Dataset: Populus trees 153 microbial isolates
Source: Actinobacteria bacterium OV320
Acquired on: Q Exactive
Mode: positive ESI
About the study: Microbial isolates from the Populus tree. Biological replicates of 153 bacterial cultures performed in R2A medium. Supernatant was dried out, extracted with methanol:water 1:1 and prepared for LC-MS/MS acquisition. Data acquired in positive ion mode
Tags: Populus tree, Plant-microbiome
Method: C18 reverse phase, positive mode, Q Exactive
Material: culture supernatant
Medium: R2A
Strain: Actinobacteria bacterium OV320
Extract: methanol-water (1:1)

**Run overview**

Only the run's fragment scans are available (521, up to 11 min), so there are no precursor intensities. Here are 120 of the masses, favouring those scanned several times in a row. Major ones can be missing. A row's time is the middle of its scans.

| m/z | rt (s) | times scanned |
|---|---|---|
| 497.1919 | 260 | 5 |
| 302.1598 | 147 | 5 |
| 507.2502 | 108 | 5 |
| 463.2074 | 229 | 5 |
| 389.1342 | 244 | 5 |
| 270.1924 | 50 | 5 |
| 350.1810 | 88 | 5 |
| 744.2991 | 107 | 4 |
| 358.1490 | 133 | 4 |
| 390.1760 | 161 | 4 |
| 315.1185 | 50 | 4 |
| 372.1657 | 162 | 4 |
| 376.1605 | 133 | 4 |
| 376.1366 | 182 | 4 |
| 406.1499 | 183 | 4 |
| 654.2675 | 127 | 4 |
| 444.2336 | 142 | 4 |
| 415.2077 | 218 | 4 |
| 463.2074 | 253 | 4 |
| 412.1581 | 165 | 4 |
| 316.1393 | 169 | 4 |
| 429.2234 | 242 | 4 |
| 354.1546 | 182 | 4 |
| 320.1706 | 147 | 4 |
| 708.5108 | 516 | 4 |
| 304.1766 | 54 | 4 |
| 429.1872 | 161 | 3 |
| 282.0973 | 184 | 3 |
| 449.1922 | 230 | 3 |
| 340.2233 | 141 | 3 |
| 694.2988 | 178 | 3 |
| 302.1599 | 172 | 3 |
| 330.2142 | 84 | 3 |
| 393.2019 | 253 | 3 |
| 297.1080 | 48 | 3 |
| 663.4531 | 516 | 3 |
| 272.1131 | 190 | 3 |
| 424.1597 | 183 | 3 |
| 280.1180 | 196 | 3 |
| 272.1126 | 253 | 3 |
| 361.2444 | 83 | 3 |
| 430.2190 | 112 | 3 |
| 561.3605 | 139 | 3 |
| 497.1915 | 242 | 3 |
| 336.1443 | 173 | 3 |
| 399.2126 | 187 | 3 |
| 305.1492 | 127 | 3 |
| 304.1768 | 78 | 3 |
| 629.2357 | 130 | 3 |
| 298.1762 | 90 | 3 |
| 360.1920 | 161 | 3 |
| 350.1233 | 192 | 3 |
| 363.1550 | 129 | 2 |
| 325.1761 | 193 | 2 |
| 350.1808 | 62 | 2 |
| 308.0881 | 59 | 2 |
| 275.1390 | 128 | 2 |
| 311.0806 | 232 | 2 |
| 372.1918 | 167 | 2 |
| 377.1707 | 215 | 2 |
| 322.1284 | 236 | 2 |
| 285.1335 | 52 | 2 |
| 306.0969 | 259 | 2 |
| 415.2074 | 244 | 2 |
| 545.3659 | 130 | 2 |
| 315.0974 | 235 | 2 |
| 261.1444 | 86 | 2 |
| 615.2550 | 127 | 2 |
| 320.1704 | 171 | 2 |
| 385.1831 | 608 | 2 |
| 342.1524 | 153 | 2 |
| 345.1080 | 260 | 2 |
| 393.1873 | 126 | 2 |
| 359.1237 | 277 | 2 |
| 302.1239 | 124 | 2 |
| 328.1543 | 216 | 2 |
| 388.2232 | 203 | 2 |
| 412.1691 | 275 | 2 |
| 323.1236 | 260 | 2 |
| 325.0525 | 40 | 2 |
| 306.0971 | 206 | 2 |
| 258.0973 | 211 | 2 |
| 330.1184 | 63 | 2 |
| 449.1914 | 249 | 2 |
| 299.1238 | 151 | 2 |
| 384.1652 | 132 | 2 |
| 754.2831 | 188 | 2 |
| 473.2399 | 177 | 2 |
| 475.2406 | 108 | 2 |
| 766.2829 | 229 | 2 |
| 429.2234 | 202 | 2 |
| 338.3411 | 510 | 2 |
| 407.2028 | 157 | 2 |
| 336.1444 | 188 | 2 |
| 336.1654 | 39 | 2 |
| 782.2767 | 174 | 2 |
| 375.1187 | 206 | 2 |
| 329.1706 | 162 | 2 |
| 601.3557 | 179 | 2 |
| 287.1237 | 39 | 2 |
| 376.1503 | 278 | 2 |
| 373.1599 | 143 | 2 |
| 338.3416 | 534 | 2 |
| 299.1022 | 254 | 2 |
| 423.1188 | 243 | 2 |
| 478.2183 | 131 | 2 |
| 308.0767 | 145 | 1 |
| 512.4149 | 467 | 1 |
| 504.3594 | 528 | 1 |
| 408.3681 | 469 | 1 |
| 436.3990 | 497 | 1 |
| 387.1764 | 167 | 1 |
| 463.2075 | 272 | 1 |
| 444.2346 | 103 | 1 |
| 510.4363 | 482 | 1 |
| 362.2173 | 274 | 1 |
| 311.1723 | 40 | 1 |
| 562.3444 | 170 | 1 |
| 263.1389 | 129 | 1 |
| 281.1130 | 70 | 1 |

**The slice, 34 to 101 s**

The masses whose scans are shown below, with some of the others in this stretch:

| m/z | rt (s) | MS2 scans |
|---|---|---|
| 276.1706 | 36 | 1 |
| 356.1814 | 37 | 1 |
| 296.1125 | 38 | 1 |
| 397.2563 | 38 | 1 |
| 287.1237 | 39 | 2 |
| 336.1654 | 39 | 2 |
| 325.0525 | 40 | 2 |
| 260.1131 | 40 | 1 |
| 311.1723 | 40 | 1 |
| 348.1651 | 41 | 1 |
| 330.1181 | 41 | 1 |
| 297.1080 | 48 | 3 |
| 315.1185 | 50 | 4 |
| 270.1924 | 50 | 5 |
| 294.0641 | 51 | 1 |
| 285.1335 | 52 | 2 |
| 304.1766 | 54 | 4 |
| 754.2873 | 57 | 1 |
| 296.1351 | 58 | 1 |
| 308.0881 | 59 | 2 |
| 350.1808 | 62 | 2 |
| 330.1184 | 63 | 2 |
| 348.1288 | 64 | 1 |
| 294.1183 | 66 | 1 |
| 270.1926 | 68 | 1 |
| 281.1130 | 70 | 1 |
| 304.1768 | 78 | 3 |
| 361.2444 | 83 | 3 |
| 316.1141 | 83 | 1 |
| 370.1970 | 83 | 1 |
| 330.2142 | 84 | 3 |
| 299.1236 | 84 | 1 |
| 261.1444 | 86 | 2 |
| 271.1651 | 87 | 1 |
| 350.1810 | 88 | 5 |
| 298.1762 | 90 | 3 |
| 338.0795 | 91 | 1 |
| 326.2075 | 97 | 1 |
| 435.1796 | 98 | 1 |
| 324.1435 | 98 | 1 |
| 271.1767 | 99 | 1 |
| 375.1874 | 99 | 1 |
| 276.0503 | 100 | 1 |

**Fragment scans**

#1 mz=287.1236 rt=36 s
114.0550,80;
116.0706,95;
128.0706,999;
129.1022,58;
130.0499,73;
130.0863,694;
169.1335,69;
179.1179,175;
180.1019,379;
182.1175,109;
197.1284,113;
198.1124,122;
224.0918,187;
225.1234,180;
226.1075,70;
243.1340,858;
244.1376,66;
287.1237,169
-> Composition C12H19N2O6+; not identified further. Confidence 0.99. Class: Carboxylic acids and derivatives.
Peak formulas, by exact mass:
287.1237 = C12H19N2O6+ (precursor)
243.1340 = C11H19N2O4+
226.1075 = C11H16NO4+
225.1234 = C11H17N2O3+
224.0918 = C11H14NO4+
198.1124 = C10H16NO3+
197.1284 = C10H17N2O2+
182.1175 = C10H16NO2+
180.1019 = C10H14NO2+
179.1179 = C10H15N2O+
169.1335 = C9H17N2O+
130.0863 = C6H12NO2+
130.0499 = C5H8NO3+
129.1022 = C6H13N2O+
128.0706 = C6H10NO2+
116.0706 = C5H10NO2+
114.0550 = C5H8NO2+

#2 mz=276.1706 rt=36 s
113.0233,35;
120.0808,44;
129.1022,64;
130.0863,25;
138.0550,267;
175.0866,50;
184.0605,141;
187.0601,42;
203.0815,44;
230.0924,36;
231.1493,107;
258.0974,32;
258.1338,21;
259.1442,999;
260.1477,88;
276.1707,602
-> Composition C15H22N3O2+; not identified further. Confidence 0.99. Class: Carboxylic acids and derivatives.
Peak formulas, by exact mass:
276.1707 = C15H22N3O2+ (precursor)
259.1442 = C15H19N2O2+
231.1493 = C14H19N2O+
203.0815 = C11H11N2O2+
175.0866 = C10H11N2O+
138.0550 = C7H8NO2+
129.1022 = C6H13N2O+
120.0808 = C8H10N+
Chance of each structure for C15H21N3O2 [M+H]+:
3-(4-aminobutyl)-6-benzylpiperazine-2,5-dione, NCCCCC1NC(=O)C(Cc2ccccc2)NC1=O 39%
something else 61%

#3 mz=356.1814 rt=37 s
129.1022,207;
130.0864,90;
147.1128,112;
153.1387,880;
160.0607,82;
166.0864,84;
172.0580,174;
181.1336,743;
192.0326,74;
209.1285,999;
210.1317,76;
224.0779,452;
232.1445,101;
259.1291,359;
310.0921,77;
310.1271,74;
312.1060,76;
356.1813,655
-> Ion C16H26N3O6+, likely [M+H]+ of C16H25N3O6; structure open. Confidence 0.94.
Peak formulas, by exact mass:
356.1813 = C16H26N3O6+ (precursor)
259.1291 = C11H19N2O5+
232.1445 = C13H18N3O+
209.1285 = C11H17N2O2+
181.1336 = C10H17N2O+
166.0864 = C9H12NO2+
160.0607 = C6H10NO4+
153.1387 = C9H17N2+
147.1128 = C6H15N2O2+
130.0864 = C6H12NO2+
129.1022 = C6H13N2O+

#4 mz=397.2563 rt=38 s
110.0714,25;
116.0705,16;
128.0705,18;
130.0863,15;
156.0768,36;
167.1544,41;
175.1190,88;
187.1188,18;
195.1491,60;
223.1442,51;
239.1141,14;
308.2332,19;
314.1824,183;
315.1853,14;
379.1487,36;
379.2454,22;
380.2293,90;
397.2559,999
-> Tentative composition C18H33N6O4+. Confidence 0.76.
Peak formulas, by exact mass:
397.2559 = C18H33N6O4+ (precursor)
380.2293 = C18H30N5O4+
379.2454 = C18H31N6O3+
314.1824 = C13H24N5O4+
308.2332 = C17H30N3O2+
239.1141 = C10H15N4O3+
223.1442 = C12H19N2O2+
195.1491 = C11H19N2O+
187.1188 = C7H15N4O2+
175.1190 = C6H15N4O2+
167.1544 = C10H19N2+
156.0768 = C6H10N3O2+
130.0863 = C6H12NO2+
128.0705 = C6H10NO2+
116.0705 = C5H10NO2+
110.0714 = C5H8N3+

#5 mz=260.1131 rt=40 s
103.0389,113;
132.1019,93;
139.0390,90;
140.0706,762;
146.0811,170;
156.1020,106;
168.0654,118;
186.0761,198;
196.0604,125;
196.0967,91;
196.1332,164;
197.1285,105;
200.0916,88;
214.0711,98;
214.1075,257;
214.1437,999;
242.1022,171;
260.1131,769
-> Composition C11H18NO6+; not identified further. Confidence 1.00. Class: Carboxylic acids and derivatives.
Peak formulas, by exact mass:
260.1131 = C11H18NO6+ (precursor)
242.1022 = C11H16NO5+
214.1075 = C10H16NO4+
214.0711 = C9H12NO5+
200.0916 = C9H14NO4+
196.0967 = C10H14NO3+
196.0604 = C9H10NO4+
186.0761 = C8H12NO4+
168.0654 = C8H10NO3+
156.1020 = C8H14NO2+
146.0811 = C6H12NO3+
140.0706 = C7H10NO2+
139.0390 = C7H7O3+
132.1019 = C6H14NO2+
103.0389 = C4H7O3+

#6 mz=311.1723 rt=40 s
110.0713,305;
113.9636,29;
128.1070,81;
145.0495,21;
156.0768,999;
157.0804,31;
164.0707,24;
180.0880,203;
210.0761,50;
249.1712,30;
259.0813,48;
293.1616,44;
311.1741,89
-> Ion C14H23N4O4+, likely [M+H]+ of C14H22N4O4; structure open. Confidence 0.96. Class: Carboxylic acids and derivatives.
Peak formulas, by exact mass:
311.1741 = C14H23N4O4+ (precursor)
293.1616 = C14H21N4O3+
210.0761 = C10H12NO4+
156.0768 = C6H10N3O2+
128.1070 = C7H14NO+
110.0713 = C5H8N3+

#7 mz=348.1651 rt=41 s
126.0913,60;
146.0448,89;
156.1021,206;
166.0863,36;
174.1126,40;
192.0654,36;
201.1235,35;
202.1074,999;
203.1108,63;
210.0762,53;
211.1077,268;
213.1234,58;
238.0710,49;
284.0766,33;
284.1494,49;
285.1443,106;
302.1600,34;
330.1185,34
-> Composition C15H26NO8+; not identified further. Confidence 0.91.
Peak formulas, by exact mass:
284.1494 = C14H22NO5+
202.1074 = C9H16NO4+
174.1126 = C8H16NO3+
156.1021 = C8H14NO2+
146.0448 = C5H8NO4+
126.0913 = C7H12NO+

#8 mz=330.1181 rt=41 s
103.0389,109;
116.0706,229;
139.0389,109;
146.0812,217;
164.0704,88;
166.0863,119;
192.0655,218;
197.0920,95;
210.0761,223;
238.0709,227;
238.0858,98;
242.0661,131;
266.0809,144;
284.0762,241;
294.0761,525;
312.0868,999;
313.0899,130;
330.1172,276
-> Tentative composition C14H20NO8+. Confidence 0.52.
Peak formulas, by exact mass:
330.1172 = C14H20NO8+ (precursor)
284.0762 = C12H14NO7+
242.0661 = C10H12NO6+
238.0709 = C11H12NO5+
210.0761 = C10H12NO4+
192.0655 = C10H10NO3+
166.0863 = C9H12NO2+
164.0704 = C9H10NO2+
146.0812 = C6H12NO3+
139.0389 = C7H7O3+
116.0706 = C5H10NO2+
103.0389 = C4H7O3+

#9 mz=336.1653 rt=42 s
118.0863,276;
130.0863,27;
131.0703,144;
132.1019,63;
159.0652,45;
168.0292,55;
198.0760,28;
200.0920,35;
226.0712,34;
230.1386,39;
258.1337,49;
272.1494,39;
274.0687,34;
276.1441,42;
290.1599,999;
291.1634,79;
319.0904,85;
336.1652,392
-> Ion C14H26NO8+, likely [M+H]+ of C14H25NO8; structure open. Confidence 0.93.
Peak formulas, by exact mass:
336.1652 = C14H26NO8+ (precursor)
290.1599 = C13H24NO6+
276.1441 = C12H22NO6+
258.1337 = C12H20NO5+
168.0292 = C7H6NO4+
159.0652 = C7H11O4+
132.1019 = C6H14NO2+
131.0703 = C6H11O3+
118.0863 = C5H12NO2+

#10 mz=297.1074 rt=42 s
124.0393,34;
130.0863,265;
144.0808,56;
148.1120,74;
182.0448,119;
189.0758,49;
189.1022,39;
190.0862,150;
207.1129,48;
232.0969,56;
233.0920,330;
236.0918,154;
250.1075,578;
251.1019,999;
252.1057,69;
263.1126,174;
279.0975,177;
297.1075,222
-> Ion C13H17N2O6+, likely [M+H]+ of C13H16N2O6; structure open. Confidence 0.90. Class: Carboxylic acids and derivatives.
Peak formulas, by exact mass:
297.1075 = C13H17N2O6+ (precursor)
279.0975 = C13H15N2O5+
251.1019 = C12H15N2O4+
236.0918 = C12H14NO4+
233.0920 = C12H13N2O3+
207.1129 = C11H15N2O2+
190.0862 = C11H12NO2+
189.0758 = C8H13O5+
182.0448 = C8H8NO4+
148.1120 = C10H14N+
144.0808 = C10H10N+
130.0863 = C6H12NO2+

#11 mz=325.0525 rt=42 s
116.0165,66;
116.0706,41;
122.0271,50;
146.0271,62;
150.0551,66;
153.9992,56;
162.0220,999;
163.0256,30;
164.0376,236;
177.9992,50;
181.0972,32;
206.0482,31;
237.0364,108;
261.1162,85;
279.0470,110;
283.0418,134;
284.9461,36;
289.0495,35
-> [M+H]+ of N,N'-Diacetyl-L-cystine (C10H16N2O6S2); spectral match. CC(=O)NC(CSSCC(NC(C)=O)C(=O)O)C(=O)O. Belongs to Organic acids and derivatives > Carboxylic acids and derivatives.
Peak formulas, by exact mass:
283.0418 = C8H15N2O5S2+
279.0470 = C9H15N2O4S2+
237.0364 = C7H13N2O3S2+
206.0482 = C7H12NO4S+
177.9992 = C5H8NO2S2+
164.0376 = C5H10NO3S+ from *SCC(NC(C)=O)C(=O)O
162.0220 = C5H8NO3S+ from *SCC(NC(C)=O)C(=O)O
153.9992 = C3H8NO2S2+
146.0271 = C5H8NO2S+
122.0271 = C3H8NO2S+
116.0165 = C4H6NOS+

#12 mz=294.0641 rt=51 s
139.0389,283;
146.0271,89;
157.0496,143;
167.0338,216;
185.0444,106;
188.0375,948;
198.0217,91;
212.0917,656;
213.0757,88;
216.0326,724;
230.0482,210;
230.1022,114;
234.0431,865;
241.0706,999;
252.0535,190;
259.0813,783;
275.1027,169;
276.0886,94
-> Ion C10H16NO7S+, likely [M+H]+ of C10H15NO7S; structure open. Confidence 0.97. Class: Carboxylic acids and derivatives.
Peak formulas, by exact mass:
252.0535 = C8H14NO6S+
234.0431 = C8H12NO5S+
230.1022 = C10H16NO5+
230.0482 = C9H12NO4S+
216.0326 = C8H10NO4S+
213.0757 = C10H13O5+
212.0917 = C10H14NO4+
198.0217 = C8H8NO3S+
188.0375 = C7H10NO3S+
185.0444 = C8H9O5+
167.0338 = C8H7O4+
157.0496 = C7H9O4+
146.0271 = C5H8NO2S+
139.0389 = C7H7O3+
Chance of each structure for C10H15NO7S [M+H]+:
CC(=O)NC(CSC(CCC(=O)O)C(=O)O)C(=O)O (in silico) 7%
CC(=O)NC(CSC(CC(=O)O)CC(=O)O)C(=O)O (in silico) 3%
something else 90%

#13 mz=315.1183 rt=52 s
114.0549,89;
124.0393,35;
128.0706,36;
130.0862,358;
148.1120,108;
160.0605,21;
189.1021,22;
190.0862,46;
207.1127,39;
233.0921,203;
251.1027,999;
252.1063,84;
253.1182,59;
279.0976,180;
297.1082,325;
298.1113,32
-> Composition C13H19N2O7+; not identified further. Confidence 0.98.
Peak formulas, by exact mass:
297.1082 = C13H17N2O6+
279.0976 = C13H15N2O5+
253.1182 = C12H17N2O4+
251.1027 = C12H15N2O4+
233.0921 = C12H13N2O3+
190.0862 = C11H12NO2+
148.1120 = C10H14N+
130.0862 = C6H12NO2+
114.0549 = C5H8NO2+

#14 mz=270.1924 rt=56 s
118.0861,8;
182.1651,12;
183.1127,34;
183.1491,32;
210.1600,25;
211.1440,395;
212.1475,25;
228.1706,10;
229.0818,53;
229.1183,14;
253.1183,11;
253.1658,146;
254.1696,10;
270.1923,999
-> Ion C12H24N5O2+, likely [M+H]+ of C12H23N5O2; structure open. Confidence 0.98.
Peak formulas, by exact mass:
270.1923 = C12H24N5O2+ (precursor)
253.1658 = C12H21N4O2+
211.1440 = C11H19N2O2+
210.1600 = C11H20N3O+
183.1491 = C10H19N2O+
183.1127 = C9H15N2O2+
Chance of each structure for C12H23N5O2 [M+H]+:
cyclo(L-Leu-Arg), CC(C)CC1NC(=O)C(CCCNC(=N)N)NC1=O 43%
CCC(C)C1NC(=O)C(CCCNC(=N)N)NC1=O (in silico) 4%
something else 53%

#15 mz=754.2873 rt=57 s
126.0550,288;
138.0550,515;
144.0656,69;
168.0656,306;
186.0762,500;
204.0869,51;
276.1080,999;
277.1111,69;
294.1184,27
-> Tentatively CC(=O)NC1C(OC2C(CO)OC(O)C(NC(C)=O)C2OC(C)C(=O)O)OC(CO)C(OC2OC(CO)C(O)C(OC(C)C(=O)O)C2NC(C)=O)C1O or a related isomer (C30H49N3O20, [M+H-H2O]+). Confidence 0.52. Class: Organooxygen compounds.
Peak formulas, by exact mass:
276.1080 = C11H18NO7+
204.0869 = C8H14NO5+
186.0762 = C8H12NO4+
168.0656 = C8H10NO3+
144.0656 = C6H10NO3+
138.0550 = C7H8NO2+
126.0550 = C6H8NO2+
Chance of each structure for C30H49N3O20 [M+H-H2O]+:
CC(=O)NC1C(OC2C(CO)OC(O)C(NC(C)=O)C2OC(C)C(=O)O)OC(CO)C(OC2OC(CO)C(O)C(OC(C)C(=O)O)C2NC(C)=O)C1O 23%
something else 77%

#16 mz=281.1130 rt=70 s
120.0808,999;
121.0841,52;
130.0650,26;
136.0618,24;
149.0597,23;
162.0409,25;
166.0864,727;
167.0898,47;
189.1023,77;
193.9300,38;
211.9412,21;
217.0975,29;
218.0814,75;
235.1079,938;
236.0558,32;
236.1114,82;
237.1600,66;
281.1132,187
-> Level 3: C13H16N2O5 | [M+H]+ | Asp-Phe or isomer | NC(CC(=O)O)C(=O)NC(Cc1ccccc1)C(=O)O. Compound class: Carboxylic acids and derivatives.
Peak formulas, by exact mass:
281.1132 = C13H17N2O5+ (precursor)
235.1079 = C12H15N2O3+
217.0975 = C12H13N2O2+
166.0864 = C9H12NO2+
149.0597 = C9H9O2+
130.0650 = C9H8N+
120.0808 = C8H10N+

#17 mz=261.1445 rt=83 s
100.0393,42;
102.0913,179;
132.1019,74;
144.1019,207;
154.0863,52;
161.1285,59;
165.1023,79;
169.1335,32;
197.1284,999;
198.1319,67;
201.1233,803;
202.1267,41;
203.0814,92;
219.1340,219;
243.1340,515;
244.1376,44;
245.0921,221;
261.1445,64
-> Ion C11H21N2O5+, likely [M+H]+ of C11H20N2O5; structure open. Confidence 0.99. Class: Fatty Acyls.
Peak formulas, by exact mass:
261.1445 = C11H21N2O5+ (precursor)
243.1340 = C11H19N2O4+
219.1340 = C9H19N2O4+
201.1233 = C9H17N2O3+
197.1284 = C10H17N2O2+
165.1023 = C9H13N2O+
161.1285 = C7H17N2O2+
154.0863 = C8H12NO2+
144.1019 = C7H14NO2+
132.1019 = C6H14NO2+
102.0913 = C5H12NO+
100.0393 = C4H6NO2+
Chance of each structure for C11H20N2O5 [M+H]+:
CC(=O)N(O)CCCCCNC(=O)CCC(=O)O (in silico) 20%
something else 80%

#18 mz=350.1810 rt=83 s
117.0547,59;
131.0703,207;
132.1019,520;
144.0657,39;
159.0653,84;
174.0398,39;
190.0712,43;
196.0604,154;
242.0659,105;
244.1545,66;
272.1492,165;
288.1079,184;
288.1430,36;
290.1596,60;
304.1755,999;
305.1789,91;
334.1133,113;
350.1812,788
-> Tentative composition C15H28NO8+. Confidence 0.81. Class: Carboxylic acids and derivatives.
Peak formulas, by exact mass:
350.1812 = C15H28NO8+ (precursor)
304.1755 = C14H26NO6+
290.1596 = C13H24NO6+
288.1079 = C12H18NO7+
272.1492 = C13H22NO5+
244.1545 = C12H22NO4+
190.0712 = C7H12NO5+
159.0653 = C7H11O4+
132.1019 = C6H14NO2+
131.0703 = C6H11O3+
117.0547 = C5H9O3+

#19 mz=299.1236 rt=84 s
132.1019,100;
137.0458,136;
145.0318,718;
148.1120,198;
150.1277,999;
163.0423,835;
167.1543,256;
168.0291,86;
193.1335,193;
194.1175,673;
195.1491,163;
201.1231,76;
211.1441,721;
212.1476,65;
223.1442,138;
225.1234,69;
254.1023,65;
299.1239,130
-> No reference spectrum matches. No formula scored well. By mass alone: 137.0458 C5H5N4O+, 132.1019 C6H14NO2+.

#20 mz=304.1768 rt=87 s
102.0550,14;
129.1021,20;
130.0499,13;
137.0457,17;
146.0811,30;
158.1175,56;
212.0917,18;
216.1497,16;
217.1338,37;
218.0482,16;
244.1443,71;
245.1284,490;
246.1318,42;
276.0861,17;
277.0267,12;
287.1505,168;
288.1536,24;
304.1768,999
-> Tentatively N=C(N)NCCCC1NC(=O)C(Cc2ccccc2)NC1=O or a related isomer (C15H21N5O2, [M+H]+). Confidence 0.64. Class: Carboxylic acids and derivatives.
Peak formulas, by exact mass:
304.1768 = C15H22N5O2+ (precursor)
287.1505 = C15H19N4O2+
245.1284 = C14H17N2O2+
244.1443 = C14H18N3O+
217.1338 = C13H17N2O+
158.1175 = C8H16NO2+
129.1021 = C6H13N2O+

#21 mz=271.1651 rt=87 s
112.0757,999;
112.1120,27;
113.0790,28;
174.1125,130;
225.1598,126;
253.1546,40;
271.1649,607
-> Ion C13H23N2O4+, likely [M+H]+ of C13H22N2O4; structure open. Confidence 0.98. Class: Carboxylic acids and derivatives.
Peak formulas, by exact mass:
271.1649 = C13H23N2O4+ (precursor)
225.1598 = C12H21N2O2+
174.1125 = C8H16NO3+
112.0757 = C6H10NO+

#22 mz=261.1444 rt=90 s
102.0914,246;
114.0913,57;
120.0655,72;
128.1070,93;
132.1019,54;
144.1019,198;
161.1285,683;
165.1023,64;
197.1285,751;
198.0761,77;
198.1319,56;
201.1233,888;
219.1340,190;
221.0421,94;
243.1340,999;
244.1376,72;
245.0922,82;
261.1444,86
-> Ion C11H21N2O5+, likely [M+H]+ of C11H20N2O5; structure open. Confidence 0.96. Class: Fatty Acyls.
Peak formulas, by exact mass:
261.1444 = C11H21N2O5+ (precursor)
243.1340 = C11H19N2O4+
219.1340 = C9H19N2O4+
201.1233 = C9H17N2O3+
198.0761 = C9H12NO4+
197.1285 = C10H17N2O2+
165.1023 = C9H13N2O+
161.1285 = C7H17N2O2+
144.1019 = C7H14NO2+
132.1019 = C6H14NO2+
128.1070 = C7H14NO+
120.0655 = C4H10NO3+
114.0913 = C6H12NO+
102.0914 = C5H12NO+
Chance of each structure for C11H20N2O5 [M+H]+:
CC(=O)N(O)CCCCCNC(=O)CCC(=O)O (in silico) 20%
something else 80%

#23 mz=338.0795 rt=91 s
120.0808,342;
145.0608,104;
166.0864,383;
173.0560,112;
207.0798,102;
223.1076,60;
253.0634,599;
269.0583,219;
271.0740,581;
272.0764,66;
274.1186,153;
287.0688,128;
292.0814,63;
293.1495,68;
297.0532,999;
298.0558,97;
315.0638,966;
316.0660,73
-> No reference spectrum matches. No formula scored well. By mass alone: 173.0560 C6H9N2O4+, 145.0608 C5H9N2O3+, 120.0808 C8H10N+.

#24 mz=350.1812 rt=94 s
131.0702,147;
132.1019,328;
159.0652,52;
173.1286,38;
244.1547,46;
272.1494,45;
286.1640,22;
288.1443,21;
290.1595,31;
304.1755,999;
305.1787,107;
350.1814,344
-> Tentative composition C15H28NO8+. Confidence 0.81. Class: Carboxylic acids and derivatives.
Peak formulas, by exact mass:
350.1814 = C15H28NO8+ (precursor)
304.1755 = C14H26NO6+
272.1494 = C13H22NO5+
244.1547 = C12H22NO4+
159.0652 = C7H11O4+
132.1019 = C6H14NO2+
131.0702 = C6H11O3+

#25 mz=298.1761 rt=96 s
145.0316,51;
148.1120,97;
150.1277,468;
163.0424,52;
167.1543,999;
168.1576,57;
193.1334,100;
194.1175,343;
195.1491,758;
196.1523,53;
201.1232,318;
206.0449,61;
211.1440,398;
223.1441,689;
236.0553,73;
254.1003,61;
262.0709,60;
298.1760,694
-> Tentative composition C14H24N3O4+. A better scan would help confirm this. Confidence 0.74.
Peak formulas, by exact mass:
298.1760 = C14H24N3O4+ (precursor)
223.1441 = C12H19N2O2+
211.1440 = C11H19N2O2+
201.1232 = C9H17N2O3+
195.1491 = C11H19N2O+
194.1175 = C11H16NO2+
193.1334 = C11H17N2O+
167.1543 = C10H19N2+
150.1277 = C10H16N+
148.1120 = C10H14N+

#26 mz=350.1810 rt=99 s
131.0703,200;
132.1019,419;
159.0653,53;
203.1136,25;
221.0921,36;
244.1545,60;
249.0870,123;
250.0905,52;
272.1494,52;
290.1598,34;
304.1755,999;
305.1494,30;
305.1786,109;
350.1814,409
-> Tentative composition C15H28NO8+. Confidence 0.81.
Peak formulas, by exact mass:
350.1814 = C15H28NO8+ (precursor)
304.1755 = C14H26NO6+
272.1494 = C13H22NO5+
244.1545 = C12H22NO4+
159.0653 = C7H11O4+
132.1019 = C6H14NO2+
131.0703 = C6H11O3+

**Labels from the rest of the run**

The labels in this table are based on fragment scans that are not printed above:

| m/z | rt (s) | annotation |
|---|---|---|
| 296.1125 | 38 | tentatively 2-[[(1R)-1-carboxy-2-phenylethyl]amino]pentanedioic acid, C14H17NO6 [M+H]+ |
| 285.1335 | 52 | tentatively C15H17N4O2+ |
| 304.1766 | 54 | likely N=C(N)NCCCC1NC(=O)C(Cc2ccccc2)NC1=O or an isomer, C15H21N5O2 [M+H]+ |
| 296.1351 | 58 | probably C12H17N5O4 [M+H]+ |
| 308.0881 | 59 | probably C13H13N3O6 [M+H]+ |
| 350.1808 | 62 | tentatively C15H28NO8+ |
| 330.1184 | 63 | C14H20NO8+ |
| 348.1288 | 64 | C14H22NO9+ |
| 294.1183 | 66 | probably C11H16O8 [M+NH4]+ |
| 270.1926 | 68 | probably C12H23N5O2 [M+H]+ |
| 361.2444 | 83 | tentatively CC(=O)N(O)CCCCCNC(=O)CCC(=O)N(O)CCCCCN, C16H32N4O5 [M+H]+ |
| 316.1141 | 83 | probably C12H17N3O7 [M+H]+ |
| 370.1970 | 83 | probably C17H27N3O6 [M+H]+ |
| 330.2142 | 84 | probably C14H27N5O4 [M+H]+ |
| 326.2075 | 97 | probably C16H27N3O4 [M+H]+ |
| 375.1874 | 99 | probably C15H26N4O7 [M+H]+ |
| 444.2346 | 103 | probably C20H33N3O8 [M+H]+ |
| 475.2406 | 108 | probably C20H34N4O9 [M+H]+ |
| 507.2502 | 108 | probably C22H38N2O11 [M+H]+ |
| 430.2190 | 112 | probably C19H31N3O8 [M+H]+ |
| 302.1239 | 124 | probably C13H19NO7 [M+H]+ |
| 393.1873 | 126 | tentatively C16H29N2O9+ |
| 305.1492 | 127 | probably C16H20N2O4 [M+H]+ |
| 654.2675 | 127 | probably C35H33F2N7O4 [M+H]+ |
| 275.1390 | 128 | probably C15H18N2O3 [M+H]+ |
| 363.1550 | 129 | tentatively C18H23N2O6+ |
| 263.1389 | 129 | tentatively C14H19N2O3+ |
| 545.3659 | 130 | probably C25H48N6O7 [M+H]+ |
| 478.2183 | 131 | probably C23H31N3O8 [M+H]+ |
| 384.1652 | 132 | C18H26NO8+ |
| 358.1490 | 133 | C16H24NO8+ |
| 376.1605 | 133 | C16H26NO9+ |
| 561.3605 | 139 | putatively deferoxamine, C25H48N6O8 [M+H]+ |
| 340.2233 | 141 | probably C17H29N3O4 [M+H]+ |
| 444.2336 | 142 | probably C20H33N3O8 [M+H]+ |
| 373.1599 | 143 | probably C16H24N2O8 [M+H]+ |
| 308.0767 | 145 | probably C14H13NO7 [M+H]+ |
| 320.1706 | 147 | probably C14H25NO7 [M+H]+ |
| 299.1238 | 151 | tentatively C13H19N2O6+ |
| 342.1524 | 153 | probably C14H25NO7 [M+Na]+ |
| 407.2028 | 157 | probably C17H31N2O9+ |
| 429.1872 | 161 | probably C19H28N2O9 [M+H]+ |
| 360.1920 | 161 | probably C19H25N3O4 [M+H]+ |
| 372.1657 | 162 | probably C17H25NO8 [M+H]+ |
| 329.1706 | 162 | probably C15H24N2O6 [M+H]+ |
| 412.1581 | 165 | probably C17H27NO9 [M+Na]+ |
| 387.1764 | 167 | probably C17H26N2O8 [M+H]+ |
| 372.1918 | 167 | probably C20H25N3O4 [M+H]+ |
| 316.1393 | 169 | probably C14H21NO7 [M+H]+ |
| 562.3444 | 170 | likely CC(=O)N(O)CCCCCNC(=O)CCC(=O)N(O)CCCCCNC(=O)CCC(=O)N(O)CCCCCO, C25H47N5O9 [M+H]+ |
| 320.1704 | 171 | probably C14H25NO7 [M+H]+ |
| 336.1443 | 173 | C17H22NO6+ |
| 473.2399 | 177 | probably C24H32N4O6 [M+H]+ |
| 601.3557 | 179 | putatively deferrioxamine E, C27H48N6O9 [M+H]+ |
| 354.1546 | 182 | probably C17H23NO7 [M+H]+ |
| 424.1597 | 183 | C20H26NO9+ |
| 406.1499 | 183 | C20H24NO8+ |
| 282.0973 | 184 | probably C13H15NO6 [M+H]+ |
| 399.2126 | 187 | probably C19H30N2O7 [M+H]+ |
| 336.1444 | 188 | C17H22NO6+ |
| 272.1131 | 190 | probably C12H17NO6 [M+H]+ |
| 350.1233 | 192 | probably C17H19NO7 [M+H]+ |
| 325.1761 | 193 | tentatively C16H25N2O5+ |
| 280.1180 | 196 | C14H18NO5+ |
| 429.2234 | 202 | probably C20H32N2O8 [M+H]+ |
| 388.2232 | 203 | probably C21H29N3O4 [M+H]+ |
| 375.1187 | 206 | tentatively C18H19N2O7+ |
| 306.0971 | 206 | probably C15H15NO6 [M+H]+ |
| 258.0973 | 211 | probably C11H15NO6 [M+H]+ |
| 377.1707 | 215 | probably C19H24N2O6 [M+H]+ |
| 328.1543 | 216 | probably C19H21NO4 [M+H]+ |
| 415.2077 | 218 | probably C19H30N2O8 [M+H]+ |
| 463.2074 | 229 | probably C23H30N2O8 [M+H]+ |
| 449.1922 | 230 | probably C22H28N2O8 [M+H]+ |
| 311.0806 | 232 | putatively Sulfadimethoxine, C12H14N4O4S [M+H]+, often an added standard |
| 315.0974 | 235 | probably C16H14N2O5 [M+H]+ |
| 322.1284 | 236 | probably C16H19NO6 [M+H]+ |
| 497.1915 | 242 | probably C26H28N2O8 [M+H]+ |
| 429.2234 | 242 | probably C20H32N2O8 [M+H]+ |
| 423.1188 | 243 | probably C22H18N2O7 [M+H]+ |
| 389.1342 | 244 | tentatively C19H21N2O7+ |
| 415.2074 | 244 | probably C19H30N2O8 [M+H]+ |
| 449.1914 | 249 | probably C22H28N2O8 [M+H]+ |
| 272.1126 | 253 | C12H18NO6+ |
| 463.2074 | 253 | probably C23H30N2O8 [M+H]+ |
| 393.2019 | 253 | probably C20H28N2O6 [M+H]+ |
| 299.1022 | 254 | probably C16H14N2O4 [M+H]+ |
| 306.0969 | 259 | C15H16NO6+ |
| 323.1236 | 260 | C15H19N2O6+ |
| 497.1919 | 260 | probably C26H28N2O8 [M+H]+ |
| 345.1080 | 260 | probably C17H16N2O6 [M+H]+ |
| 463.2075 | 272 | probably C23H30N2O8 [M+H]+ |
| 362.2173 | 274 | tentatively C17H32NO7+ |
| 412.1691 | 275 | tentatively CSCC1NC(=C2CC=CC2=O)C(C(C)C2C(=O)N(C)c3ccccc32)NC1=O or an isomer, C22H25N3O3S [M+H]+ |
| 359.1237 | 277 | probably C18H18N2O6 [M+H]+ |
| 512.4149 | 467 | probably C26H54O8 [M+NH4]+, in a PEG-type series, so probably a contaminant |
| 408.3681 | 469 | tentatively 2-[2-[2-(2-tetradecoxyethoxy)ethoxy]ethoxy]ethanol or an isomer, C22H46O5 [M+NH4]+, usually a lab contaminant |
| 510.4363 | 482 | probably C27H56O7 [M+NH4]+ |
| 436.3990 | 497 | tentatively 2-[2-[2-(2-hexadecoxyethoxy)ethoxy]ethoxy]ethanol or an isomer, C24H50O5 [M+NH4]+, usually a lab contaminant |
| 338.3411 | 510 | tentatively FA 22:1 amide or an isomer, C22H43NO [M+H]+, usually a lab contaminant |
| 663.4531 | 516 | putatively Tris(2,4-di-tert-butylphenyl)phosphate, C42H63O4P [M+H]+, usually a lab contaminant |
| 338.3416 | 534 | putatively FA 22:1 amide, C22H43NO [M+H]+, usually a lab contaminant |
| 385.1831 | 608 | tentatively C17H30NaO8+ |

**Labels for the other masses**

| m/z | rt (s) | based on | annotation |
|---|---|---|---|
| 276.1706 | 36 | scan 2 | C15H22N3O2+ |
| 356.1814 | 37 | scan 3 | probably C16H25N3O6 [M+H]+ |
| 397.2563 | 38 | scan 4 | tentatively C18H33N6O4+ |
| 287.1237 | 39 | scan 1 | C12H19N2O6+ |
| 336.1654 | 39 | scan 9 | probably C14H25NO8 [M+H]+ |
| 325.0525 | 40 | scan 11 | putatively N,N'-Diacetyl-L-cystine, C10H16N2O6S2 [M+H]+ |
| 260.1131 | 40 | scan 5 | C11H18NO6+ |
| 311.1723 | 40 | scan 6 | probably C14H22N4O4 [M+H]+ |
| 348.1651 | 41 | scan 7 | C15H26NO8+ |
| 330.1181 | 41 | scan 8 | tentatively C14H20NO8+ |
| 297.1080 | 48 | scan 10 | probably C13H16N2O6 [M+H]+ |
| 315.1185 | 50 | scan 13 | C13H19N2O7+ |
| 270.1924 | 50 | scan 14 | probably C12H23N5O2 [M+H]+ |
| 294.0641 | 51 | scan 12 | probably C10H15NO7S [M+H]+ |
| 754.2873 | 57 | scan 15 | tentatively CC(=O)NC1C(OC2C(CO)OC(O)C(NC(C)=O)C2OC(C)C(=O)O)OC(CO)C(OC2OC(CO)C(O)C(OC(C)C(=O)O)C2NC(C)=O)C1O or an isomer, C30H49N3O20 [M+H-H2O]+ |
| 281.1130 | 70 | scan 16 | tentatively Asp-Phe or an isomer, C13H16N2O5 [M+H]+ |
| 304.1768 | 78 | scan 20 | tentatively N=C(N)NCCCC1NC(=O)C(Cc2ccccc2)NC1=O or an isomer, C15H21N5O2 [M+H]+ |
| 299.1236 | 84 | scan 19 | no label |
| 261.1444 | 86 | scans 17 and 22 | probably C11H20N2O5 [M+H]+ |
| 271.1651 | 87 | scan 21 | probably C13H22N2O4 [M+H]+ |
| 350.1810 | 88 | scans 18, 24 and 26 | tentatively C15H28NO8+ |
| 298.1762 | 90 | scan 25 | tentatively C14H24N3O4+ |
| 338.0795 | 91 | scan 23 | no label |
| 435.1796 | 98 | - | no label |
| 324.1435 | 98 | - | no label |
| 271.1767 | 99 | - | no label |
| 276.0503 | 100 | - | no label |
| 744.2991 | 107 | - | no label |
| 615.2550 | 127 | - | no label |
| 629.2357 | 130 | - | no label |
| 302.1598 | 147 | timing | probably [M+H-H2O]+ of the molecule that gives 320.1706 (C14H25NO7) |
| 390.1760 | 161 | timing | probably [M+H]+ of the molecule that gives 412.1581 (C17H27NO9) |
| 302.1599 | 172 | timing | probably [M+H-H2O]+ of the molecule that gives 320.1704 (C14H25NO7) |
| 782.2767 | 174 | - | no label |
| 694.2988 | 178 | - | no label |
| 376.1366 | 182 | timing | probably [M+Na]+ of the molecule that gives 354.1546 (C17H23NO7) |
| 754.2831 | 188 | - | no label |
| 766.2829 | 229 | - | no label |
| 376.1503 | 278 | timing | probably [M+NH4]+ of the molecule that gives 359.1237 (C18H18N2O6) |
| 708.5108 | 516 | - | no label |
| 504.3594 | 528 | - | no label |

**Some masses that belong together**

- At 147 s, 2 masses probably come from one molecule, C14H25NO7: 320.1706 [M+H]+ and 302.1598 [M+H-H2O]+.
- At 165 s, 2 masses probably come from one molecule, C17H27NO9: 412.1581 [M+Na]+ and 390.1760 [M+H]+.
- At 171 s, 2 masses probably come from one molecule, C14H25NO7: 320.1704 [M+H]+ and 302.1599 [M+H-H2O]+.
- At 182 s, 2 masses probably come from one molecule, C17H23NO7: 354.1546 [M+H]+ and 376.1366 [M+Na]+.
- At 277 s, 2 masses probably come from one molecule, C18H18N2O6: 359.1237 [M+H]+ and 376.1503 [M+NH4]+.